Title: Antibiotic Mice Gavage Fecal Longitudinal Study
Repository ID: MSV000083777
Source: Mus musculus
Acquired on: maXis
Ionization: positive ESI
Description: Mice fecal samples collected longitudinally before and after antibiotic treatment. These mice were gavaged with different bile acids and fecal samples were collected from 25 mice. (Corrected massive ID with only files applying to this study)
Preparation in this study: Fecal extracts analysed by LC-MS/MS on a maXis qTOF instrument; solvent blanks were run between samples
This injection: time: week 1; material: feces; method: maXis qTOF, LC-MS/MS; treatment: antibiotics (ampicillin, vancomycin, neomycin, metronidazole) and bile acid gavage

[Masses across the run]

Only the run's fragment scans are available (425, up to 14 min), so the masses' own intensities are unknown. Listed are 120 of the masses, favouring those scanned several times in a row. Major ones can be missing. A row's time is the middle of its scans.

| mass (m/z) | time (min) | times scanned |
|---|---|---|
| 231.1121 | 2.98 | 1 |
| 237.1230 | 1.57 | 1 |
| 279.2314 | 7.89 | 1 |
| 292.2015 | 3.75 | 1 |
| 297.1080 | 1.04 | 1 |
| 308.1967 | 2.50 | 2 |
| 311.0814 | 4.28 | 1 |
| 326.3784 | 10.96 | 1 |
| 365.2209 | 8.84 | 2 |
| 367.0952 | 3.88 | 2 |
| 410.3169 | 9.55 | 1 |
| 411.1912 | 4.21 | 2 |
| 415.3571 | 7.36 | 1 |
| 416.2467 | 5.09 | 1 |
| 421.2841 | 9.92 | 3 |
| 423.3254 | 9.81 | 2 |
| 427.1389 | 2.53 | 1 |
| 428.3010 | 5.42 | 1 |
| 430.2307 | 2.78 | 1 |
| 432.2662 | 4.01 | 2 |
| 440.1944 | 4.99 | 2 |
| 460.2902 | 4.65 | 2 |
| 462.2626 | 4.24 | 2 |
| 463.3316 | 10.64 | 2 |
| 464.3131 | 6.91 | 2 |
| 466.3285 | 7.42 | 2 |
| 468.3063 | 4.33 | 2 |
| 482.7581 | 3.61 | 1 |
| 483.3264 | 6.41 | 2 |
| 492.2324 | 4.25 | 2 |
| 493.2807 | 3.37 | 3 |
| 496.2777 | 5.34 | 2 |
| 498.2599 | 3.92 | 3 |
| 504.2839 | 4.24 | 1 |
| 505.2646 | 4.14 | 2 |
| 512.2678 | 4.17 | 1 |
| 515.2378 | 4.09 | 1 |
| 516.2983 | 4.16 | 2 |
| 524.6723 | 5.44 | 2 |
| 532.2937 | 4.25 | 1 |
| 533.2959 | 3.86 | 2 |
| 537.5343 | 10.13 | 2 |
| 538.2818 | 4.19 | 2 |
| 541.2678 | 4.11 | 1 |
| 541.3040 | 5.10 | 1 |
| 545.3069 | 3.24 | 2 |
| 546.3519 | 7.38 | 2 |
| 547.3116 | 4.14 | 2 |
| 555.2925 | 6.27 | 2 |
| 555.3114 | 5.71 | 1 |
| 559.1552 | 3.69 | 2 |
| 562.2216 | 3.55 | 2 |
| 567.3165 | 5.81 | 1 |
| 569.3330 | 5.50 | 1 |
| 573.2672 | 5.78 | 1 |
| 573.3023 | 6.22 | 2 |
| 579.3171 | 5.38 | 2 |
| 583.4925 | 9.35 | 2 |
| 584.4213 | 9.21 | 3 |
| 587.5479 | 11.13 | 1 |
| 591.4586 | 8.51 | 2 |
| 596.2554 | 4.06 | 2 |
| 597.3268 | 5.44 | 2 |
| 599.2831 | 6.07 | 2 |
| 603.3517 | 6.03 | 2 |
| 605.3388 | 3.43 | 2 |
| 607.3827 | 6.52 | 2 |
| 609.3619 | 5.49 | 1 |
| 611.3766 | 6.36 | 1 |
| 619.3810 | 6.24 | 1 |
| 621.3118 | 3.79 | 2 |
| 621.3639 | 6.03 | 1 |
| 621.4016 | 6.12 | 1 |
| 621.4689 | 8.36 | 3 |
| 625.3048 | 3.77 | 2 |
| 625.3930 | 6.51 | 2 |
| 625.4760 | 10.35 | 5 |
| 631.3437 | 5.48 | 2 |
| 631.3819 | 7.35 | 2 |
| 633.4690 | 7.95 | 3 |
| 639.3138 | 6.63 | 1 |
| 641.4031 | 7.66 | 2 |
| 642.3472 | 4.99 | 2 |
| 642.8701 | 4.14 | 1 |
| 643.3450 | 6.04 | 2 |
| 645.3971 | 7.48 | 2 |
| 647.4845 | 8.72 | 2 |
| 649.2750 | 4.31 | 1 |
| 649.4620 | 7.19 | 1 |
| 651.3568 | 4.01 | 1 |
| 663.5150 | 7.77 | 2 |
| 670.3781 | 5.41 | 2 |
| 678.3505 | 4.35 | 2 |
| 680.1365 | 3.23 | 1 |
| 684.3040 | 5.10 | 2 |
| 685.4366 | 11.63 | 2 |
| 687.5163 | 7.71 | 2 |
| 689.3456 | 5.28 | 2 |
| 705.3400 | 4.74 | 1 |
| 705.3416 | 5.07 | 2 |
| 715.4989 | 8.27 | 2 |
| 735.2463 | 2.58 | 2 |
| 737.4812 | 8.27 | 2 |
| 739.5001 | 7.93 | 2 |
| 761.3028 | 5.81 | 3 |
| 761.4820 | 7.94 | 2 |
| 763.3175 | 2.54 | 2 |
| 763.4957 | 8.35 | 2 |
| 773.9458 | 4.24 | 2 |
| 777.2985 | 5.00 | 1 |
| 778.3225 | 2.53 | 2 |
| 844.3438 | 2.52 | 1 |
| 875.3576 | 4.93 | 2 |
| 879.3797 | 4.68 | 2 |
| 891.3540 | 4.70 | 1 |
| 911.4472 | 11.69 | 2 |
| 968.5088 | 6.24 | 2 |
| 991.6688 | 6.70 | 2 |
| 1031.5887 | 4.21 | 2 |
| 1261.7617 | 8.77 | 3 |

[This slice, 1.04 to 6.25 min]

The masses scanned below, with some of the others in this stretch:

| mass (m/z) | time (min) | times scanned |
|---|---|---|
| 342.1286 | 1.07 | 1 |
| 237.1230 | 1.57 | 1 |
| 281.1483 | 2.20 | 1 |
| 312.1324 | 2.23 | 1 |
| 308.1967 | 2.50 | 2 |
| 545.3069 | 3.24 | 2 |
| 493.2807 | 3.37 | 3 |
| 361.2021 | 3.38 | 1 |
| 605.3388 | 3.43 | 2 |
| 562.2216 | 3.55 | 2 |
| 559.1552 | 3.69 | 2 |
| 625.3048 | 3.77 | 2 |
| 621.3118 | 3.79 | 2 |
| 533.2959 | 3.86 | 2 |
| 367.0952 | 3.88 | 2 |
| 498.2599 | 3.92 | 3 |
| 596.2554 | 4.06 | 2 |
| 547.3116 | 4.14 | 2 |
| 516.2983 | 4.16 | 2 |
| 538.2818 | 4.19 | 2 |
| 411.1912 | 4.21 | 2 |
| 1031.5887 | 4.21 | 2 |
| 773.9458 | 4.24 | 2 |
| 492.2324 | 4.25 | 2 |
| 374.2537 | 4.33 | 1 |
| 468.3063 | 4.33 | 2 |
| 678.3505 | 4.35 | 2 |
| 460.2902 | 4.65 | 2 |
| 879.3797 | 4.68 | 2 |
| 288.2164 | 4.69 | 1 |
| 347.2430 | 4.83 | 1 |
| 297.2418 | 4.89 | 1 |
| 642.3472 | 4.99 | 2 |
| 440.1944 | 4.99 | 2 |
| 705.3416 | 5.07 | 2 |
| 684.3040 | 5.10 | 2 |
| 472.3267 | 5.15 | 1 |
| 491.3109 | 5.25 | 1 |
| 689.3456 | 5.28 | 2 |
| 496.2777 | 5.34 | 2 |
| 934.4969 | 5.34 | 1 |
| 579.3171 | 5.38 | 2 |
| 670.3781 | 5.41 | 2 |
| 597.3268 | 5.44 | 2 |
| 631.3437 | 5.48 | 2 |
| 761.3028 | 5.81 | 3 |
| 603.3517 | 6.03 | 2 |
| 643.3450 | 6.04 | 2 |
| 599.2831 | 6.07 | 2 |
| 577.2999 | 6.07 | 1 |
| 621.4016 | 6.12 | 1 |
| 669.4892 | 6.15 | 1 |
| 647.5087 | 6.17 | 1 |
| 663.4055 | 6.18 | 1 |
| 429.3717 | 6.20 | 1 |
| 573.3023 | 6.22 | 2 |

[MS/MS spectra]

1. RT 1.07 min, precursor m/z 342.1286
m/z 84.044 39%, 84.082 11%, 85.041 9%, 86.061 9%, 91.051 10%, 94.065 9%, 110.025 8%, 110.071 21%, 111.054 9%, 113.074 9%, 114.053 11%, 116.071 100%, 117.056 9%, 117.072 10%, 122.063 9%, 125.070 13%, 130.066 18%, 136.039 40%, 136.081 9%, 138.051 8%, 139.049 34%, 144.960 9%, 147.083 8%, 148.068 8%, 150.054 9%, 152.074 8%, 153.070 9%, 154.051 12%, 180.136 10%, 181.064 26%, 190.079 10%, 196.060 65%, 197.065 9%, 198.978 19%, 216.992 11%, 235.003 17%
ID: Losses from the precursor: C8H13NO5 to 139.049. Small ions: 130.066 C9H8N+, 116.071 C5H10NO2+, 94.065 C6H8N+, 84.082 C5H10N+, 84.044 C4H6NO+. Possible markers: 130.066 (indole methylene), 84.044 (glutamate or glutamine fragment). Formula: undetermined. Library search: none.

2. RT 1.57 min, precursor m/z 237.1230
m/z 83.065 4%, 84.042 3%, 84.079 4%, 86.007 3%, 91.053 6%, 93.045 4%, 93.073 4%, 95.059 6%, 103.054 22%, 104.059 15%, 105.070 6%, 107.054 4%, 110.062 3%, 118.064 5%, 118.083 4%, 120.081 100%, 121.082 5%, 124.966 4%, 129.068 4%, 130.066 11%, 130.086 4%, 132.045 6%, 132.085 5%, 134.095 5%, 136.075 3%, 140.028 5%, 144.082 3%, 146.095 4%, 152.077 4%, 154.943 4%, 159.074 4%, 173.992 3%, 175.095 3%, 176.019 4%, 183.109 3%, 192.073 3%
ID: C12H17N2O3+; most likely C12H16N2O3 as [M+H]+. No structure assigned. Likely class: Carboxylic acids and derivatives.
Assigned peaks: 132.045 C8H6NO+ loss of C4H11NO2; 130.086 C6H12NO2+ loss of C6H5NO; 120.081 C8H10N+ loss of C4H7NO3; 105.070 C8H9+ loss of C4H8N2O3; 103.054 C8H7+ loss of C4H10N2O3; 95.059 C5H7N2+ loss of C7H10O3; 93.045 C5H5N2+ loss of C7H12O3

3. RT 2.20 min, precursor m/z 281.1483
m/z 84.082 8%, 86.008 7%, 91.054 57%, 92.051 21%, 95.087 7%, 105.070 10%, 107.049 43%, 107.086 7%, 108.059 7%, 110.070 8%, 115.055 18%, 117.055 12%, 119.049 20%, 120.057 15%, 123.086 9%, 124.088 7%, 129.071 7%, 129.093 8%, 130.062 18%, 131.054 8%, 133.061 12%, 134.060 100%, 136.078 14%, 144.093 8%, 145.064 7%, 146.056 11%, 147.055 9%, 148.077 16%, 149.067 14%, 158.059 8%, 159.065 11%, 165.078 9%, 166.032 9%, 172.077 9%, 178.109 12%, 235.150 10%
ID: Small ions: 117.055 C5H9O3+, 107.086 C8H11+, 107.049 C7H7O+, 105.070 C8H9+, 91.054 C7H7+. Possible markers: 91.054 (benzyl or tropylium). Ranked ion formulas (unconfirmed): C14H21N2O4+ 0.13. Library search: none.

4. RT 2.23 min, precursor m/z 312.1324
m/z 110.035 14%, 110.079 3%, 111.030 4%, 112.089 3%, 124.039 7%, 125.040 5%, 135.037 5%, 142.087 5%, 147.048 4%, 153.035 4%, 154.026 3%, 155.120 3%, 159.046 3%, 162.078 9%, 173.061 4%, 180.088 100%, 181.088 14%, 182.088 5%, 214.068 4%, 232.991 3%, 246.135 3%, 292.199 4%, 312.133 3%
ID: Likely N2,N2-Dimethylguanosine, CN(C)c1nc2c(ncn2C2OC(CO)C(O)C2O)c(=O)[nH]1 (C12H17N5O5, [M+H]+). Likely class: Purine nucleosides.
Assigned peaks: 312.133 C12H18N5O5+ precursor; 180.088 C7H10N5O+ (piece *n1cnc2c(=O)[nH]c(N(C)C)nc21); 162.078 C7H8N5+ loss of C5H10O5; 142.087 C7H12NO2+ loss of C5H6N4O3; 124.039 C6H6NO2+ loss of C6H12N4O3; 110.035 C4H4N3O+
Possible structures for C12H17N5O5 [M+H]+ (probability): 0.83 N2,N2-Dimethylguanosine, CN(C)c1nc2c(ncn2C2OC(CO)C(O)C2O)c(=O)[nH]1; 0.17 not listed

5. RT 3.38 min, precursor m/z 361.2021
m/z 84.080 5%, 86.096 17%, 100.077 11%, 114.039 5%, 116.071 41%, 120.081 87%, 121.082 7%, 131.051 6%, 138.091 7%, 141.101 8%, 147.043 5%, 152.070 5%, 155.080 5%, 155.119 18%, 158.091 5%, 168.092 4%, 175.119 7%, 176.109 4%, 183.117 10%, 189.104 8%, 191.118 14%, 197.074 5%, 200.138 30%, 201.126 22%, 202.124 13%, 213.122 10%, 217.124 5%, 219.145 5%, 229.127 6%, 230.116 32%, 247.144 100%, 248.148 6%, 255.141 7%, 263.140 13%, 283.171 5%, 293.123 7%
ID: Small ions: 138.091 C8H12NO+, 120.081 C8H10N+, 116.071 C5H10NO2+, 100.077 C5H10NO+, 86.096 C5H12N+. Possible markers: 120.081 (phenylalanine immonium), 86.096 (leucine or isoleucine immonium). Formula: undetermined. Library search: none.

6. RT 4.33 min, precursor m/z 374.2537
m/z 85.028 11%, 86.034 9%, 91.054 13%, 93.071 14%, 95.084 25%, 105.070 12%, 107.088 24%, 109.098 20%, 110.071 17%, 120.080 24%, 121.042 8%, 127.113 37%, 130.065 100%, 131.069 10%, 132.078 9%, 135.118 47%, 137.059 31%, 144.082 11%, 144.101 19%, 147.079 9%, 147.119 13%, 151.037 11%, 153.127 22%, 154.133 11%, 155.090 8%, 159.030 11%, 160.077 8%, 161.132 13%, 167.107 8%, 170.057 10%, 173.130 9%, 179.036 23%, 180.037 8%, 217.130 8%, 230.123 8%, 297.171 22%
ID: Small ions: 167.107 C10H15O2+, 161.132 C12H17+, 130.065 C9H8N+, 105.070 C8H9+, 91.054 C7H7+, 85.028 C4H5O2+. Possible markers: 130.065 (indole methylene). Formula: undetermined. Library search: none.

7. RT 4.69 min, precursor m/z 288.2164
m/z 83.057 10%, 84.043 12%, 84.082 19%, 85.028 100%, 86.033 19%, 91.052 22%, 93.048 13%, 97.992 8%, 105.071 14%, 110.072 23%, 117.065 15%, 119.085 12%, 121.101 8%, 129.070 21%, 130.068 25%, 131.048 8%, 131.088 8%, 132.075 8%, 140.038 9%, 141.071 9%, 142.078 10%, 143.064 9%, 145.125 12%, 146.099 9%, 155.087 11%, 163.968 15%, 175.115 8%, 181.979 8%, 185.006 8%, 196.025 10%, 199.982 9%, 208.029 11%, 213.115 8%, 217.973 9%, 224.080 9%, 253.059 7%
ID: Ion formula probably C15H30NO4+.
Assigned peaks: 142.078 C11H10+•; 131.048 C9H7O+; 129.070 C10H9+; 121.101 C9H13+; 119.085 C9H11+; 105.071 C8H9+; 85.028 C4H5O2+; 84.043 C4H6NO+

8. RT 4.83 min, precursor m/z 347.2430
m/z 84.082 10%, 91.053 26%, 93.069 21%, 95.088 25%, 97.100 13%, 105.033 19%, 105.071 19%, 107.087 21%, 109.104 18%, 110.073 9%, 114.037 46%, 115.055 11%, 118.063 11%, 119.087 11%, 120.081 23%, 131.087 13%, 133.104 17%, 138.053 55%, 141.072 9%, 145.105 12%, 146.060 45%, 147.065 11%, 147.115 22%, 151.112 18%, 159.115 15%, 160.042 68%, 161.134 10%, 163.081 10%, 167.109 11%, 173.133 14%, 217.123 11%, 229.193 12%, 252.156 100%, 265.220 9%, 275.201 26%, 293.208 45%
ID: Small ions: 173.133 C13H17+, 120.081 C8H10N+, 93.069 C7H9+, 91.053 C7H7+. Possible markers: 120.081 (phenylalanine immonium), 91.053 (benzyl or tropylium). Formula: undetermined. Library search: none.

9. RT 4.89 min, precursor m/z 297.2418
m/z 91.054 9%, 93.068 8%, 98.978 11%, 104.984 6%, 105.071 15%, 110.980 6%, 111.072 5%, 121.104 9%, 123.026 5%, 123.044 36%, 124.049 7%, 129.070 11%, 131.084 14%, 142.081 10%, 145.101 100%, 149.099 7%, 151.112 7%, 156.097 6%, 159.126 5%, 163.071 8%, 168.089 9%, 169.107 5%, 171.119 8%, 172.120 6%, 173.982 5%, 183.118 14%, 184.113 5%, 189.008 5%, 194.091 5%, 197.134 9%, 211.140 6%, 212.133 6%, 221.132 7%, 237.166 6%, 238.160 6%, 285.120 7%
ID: Composition C18H33O3+; not identified further.
Assigned peaks: 151.112 C10H15O+ loss of C8H18O2; 145.101 C11H13+; 131.084 C10H11+; 129.070 C10H9+; 123.044 C7H7O2+; 105.071 C8H9+; 91.054 C7H7+

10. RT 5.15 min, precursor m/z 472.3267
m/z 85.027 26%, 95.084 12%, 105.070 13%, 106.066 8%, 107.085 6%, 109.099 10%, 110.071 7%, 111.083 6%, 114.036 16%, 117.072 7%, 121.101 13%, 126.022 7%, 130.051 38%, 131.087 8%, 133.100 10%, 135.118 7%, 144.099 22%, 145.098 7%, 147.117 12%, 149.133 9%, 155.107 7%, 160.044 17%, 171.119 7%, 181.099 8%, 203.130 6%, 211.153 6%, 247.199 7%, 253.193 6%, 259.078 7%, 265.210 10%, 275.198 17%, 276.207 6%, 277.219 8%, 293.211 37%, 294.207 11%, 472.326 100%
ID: Ion formula probably C25H46NO7+.

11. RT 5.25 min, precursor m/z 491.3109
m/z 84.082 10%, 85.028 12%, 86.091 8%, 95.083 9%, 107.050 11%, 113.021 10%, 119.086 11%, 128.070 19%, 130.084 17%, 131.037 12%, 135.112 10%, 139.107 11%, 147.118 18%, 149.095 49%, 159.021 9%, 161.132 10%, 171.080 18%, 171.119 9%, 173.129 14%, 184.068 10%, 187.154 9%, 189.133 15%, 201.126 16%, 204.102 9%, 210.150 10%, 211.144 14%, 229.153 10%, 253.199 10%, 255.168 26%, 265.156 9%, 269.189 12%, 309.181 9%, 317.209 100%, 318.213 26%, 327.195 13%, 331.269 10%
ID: Ion formula probably C27H43N2O6+. This scan alone may not settle the call.
Assigned peaks: 327.195 C21H27O3+ loss of C6H16N2O3; 309.181 C16H25N2O4+ loss of C11H18O2; 269.189 C19H25O+; 229.153 C11H21N2O3+; 211.144 C11H19N2O2+; 204.102 C12H14NO2+; 173.129 C8H17N2O2+; 171.080 C12H11O+; 161.132 C12H17+; 149.095 C10H13O+; 135.112 C5H15N2O2+; 131.037 C8H5NO+•; 128.070 C6H10NO2+; 119.086 C9H11+; 107.050 C7H7O+; 85.028 C4H5O2+
Possible structures for C27H42N2O6 [M+H]+ (probability): 0.15 CC12CCC(=O)C=C1CCC1C2C(O)CC2(C)C1CCC2(O)C(=O)COC(=O)C(N)CCCCN; 0.85 not listed

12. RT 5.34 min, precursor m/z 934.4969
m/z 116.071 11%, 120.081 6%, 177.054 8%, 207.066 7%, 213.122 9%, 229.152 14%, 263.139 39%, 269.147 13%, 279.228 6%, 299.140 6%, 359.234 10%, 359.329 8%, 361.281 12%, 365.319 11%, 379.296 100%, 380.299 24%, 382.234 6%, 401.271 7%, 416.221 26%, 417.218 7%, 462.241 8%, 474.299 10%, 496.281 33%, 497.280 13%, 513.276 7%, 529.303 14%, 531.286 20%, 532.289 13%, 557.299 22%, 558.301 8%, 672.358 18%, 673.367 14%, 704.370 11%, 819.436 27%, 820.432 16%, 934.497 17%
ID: Small ions: 120.081 C8H10N+, 116.071 C5H10NO2+. Formula: undetermined. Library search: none.

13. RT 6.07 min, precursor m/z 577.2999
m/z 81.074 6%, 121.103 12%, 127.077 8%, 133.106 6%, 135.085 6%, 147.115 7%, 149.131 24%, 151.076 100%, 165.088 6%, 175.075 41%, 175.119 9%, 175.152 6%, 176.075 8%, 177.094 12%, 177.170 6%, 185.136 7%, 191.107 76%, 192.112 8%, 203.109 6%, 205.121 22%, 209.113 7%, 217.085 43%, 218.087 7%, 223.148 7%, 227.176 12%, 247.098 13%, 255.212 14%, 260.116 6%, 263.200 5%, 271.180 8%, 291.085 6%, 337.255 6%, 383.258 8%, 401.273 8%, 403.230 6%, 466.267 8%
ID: Ion formula probably C31H45O10+.
Assigned peaks: 403.230 C20H35O8+ loss of C11H10O2; 383.258 C25H35O3+ loss of C6H10O7; 291.085 C15H15O6+; 263.200 C17H27O2+; 247.098 C14H15O4+; 223.148 C17H19+; 217.085 C13H13O3+; 205.121 C13H17O2+; 191.107 C12H15O2+; 175.075 C11H11O2+; 151.076 C9H11O2+

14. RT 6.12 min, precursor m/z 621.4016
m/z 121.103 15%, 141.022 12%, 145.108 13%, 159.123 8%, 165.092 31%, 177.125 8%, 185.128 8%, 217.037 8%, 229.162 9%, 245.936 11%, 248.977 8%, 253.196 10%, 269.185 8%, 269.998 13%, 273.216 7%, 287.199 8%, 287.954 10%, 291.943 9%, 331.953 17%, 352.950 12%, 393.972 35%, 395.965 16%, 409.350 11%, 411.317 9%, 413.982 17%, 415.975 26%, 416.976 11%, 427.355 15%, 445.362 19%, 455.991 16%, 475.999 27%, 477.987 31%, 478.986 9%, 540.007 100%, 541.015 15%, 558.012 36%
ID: Ion formula probably C35H57O9+. This scan alone may not settle the call. Much of the strong signal is not assigned to this ion.

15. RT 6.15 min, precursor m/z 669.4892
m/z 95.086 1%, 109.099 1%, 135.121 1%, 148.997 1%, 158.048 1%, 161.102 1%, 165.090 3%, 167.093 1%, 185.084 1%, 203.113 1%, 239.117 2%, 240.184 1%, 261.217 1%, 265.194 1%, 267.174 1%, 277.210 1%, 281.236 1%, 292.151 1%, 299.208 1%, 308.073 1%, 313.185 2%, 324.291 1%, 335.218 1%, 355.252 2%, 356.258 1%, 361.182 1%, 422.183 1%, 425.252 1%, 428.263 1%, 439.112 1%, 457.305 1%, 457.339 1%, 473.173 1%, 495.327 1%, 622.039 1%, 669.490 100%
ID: Ion formula probably C36H70NaO9+. This ion alone may not settle the call.

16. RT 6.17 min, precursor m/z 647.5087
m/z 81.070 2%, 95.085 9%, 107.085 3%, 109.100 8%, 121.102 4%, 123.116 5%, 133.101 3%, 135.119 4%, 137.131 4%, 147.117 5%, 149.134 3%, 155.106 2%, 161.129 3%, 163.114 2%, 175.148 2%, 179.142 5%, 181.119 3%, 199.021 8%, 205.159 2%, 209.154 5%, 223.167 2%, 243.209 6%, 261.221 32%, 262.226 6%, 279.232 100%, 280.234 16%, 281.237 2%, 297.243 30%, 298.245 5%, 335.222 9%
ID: Ion formula probably C36H71O9+.
Assigned peaks: 335.222 C20H31O4+; 297.243 C18H33O3+; 279.232 C18H31O2+; 261.221 C18H29O+; 243.209 C18H27+; 209.154 C13H21O2+; 179.142 C12H19O+; 147.117 C11H15+; 123.116 C9H15+; 95.085 C7H11+

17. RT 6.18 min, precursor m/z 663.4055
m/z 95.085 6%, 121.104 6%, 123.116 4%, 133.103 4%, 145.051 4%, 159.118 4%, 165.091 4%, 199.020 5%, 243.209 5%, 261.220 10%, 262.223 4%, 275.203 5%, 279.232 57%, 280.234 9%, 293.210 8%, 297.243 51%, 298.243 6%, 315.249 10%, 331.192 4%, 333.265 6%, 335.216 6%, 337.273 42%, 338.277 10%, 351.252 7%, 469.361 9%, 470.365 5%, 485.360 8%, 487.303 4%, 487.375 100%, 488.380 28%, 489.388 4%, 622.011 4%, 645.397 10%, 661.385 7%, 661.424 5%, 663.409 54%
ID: Ion formula probably C35H60NaO10+. This scan alone may not settle the call.
Assigned peaks: 663.409 C35H60NaO10+ precursor; 645.397 C35H58NaO9+ loss of H2O; 489.388 C29H54NaO4+ loss of C6H6O6; 487.375 C29H52NaO4+ loss of C6H8O6; 487.303 C27H44NaO6+ loss of C8H16O4; 333.265 C18H37O5+; 297.243 C18H33O3+; 279.232 C18H31O2+; 199.020 C6H8NaO6+; 165.091 C10H13O2+; 95.085 C7H11+

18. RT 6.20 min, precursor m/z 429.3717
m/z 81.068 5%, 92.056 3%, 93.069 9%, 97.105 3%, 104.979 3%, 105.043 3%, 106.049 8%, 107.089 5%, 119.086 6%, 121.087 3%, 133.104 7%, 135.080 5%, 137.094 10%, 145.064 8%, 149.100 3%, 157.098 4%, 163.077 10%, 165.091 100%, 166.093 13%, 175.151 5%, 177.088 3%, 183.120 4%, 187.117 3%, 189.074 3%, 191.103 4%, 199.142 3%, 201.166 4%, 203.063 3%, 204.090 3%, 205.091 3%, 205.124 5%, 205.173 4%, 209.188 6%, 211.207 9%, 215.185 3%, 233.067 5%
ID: Composition C29H49O2+; not identified further.
Assigned peaks: 165.091 C10H13O2+; 145.064 C10H9O+; 135.080 C9H11O+; 119.086 C9H11+; 93.069 C7H9+

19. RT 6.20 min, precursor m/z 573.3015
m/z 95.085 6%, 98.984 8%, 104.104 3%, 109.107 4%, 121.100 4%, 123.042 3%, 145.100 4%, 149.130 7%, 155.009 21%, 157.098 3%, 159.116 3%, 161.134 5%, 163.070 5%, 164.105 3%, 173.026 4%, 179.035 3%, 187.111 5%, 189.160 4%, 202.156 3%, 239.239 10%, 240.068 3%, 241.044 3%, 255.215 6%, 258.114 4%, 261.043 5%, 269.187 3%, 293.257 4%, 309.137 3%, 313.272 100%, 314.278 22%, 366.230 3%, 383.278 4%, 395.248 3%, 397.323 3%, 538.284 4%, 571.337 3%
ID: Tentatively the lipid LPI 16:0 (C25H49O12P, [M+H]+). This scan alone may not settle the call.
Assigned peaks: 313.272 C19H37O3+; 187.111 C13H15O+; 121.100 C9H13+; 98.984 H4O4P+; 95.085 C7H11+

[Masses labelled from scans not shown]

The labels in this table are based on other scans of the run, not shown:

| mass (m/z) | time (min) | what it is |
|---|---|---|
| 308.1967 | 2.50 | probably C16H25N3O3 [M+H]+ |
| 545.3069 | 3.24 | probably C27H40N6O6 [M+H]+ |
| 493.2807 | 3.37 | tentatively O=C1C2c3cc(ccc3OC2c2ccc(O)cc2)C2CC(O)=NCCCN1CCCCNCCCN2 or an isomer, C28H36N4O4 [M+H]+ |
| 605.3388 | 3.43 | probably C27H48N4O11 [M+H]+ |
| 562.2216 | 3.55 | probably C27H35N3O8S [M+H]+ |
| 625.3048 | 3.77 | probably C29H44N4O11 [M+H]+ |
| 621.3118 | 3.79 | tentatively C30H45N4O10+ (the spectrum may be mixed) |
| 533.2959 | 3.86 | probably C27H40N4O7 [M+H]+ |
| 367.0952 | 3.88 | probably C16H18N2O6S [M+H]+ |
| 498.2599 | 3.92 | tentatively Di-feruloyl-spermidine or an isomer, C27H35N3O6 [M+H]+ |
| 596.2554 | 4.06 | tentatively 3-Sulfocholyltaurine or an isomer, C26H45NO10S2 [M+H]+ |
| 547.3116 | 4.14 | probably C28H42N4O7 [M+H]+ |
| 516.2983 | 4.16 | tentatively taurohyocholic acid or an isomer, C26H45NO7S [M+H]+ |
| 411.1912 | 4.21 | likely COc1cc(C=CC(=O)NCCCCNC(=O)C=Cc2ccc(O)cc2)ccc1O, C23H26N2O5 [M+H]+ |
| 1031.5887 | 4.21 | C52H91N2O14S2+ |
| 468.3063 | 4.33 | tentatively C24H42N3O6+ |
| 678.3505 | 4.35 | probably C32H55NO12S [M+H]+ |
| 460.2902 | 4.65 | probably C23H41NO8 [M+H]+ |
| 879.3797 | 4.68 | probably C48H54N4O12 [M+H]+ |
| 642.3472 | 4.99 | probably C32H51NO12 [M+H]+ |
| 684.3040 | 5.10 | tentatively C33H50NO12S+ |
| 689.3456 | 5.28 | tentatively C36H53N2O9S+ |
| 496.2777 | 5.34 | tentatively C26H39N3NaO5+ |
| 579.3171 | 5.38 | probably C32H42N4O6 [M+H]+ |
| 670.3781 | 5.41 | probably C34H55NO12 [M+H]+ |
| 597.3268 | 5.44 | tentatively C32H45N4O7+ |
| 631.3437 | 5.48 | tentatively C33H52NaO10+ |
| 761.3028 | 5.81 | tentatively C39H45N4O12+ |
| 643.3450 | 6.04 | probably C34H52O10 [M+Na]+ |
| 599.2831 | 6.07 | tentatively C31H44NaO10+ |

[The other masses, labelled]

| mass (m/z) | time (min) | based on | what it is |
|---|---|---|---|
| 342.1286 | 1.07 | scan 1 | unknown |
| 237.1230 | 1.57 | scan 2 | probably C12H16N2O3 [M+H]+ |
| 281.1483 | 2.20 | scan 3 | unknown |
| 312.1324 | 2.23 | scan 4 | likely N2,N2-Dimethylguanosine, C12H17N5O5 [M+H]+ |
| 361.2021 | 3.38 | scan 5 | unknown |
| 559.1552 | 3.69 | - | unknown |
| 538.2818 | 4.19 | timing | probably [M+Na]+ of the molecule that gives 516.2983 (tentatively taurohyocholic acid or an isomer) |
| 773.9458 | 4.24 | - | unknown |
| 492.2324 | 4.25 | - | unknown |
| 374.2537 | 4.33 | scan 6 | unknown |
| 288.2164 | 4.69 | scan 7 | tentatively C15H30NO4+ |
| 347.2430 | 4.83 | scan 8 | unknown |
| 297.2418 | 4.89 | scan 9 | C18H33O3+ |
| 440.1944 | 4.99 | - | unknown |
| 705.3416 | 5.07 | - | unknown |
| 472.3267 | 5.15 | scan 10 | tentatively C25H46NO7+ |
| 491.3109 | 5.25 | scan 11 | tentatively C27H43N2O6+ |
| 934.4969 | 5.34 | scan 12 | unknown |
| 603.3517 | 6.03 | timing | probably [M+H-H2O]+ of the molecule that gives 643.3450 (C34H52O10) |
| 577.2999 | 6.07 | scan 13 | tentatively C31H45O10+ |
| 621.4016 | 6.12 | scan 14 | tentatively C35H57O9+ (the spectrum may be mixed) |
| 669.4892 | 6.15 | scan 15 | tentatively C36H70NaO9+ |
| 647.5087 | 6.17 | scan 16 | tentatively C36H71O9+ |
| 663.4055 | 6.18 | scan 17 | tentatively C35H60NaO10+ |
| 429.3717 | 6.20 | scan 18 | C29H49O2+ |
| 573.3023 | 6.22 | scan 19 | tentatively LPI 16:0, C25H49O12P [M+H]+ |

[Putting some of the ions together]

- At 4.16 min, 2 masses probably come from one molecule, tentatively taurohyocholic acid or an isomer (C26H45NO7S): 516.2983 [M+H]+ and 538.2818 [M+Na]+.
- At 6.04 min, 2 masses probably come from one molecule, C34H52O10: 643.3450 [M+Na]+ and 603.3517 [M+H-H2O]+.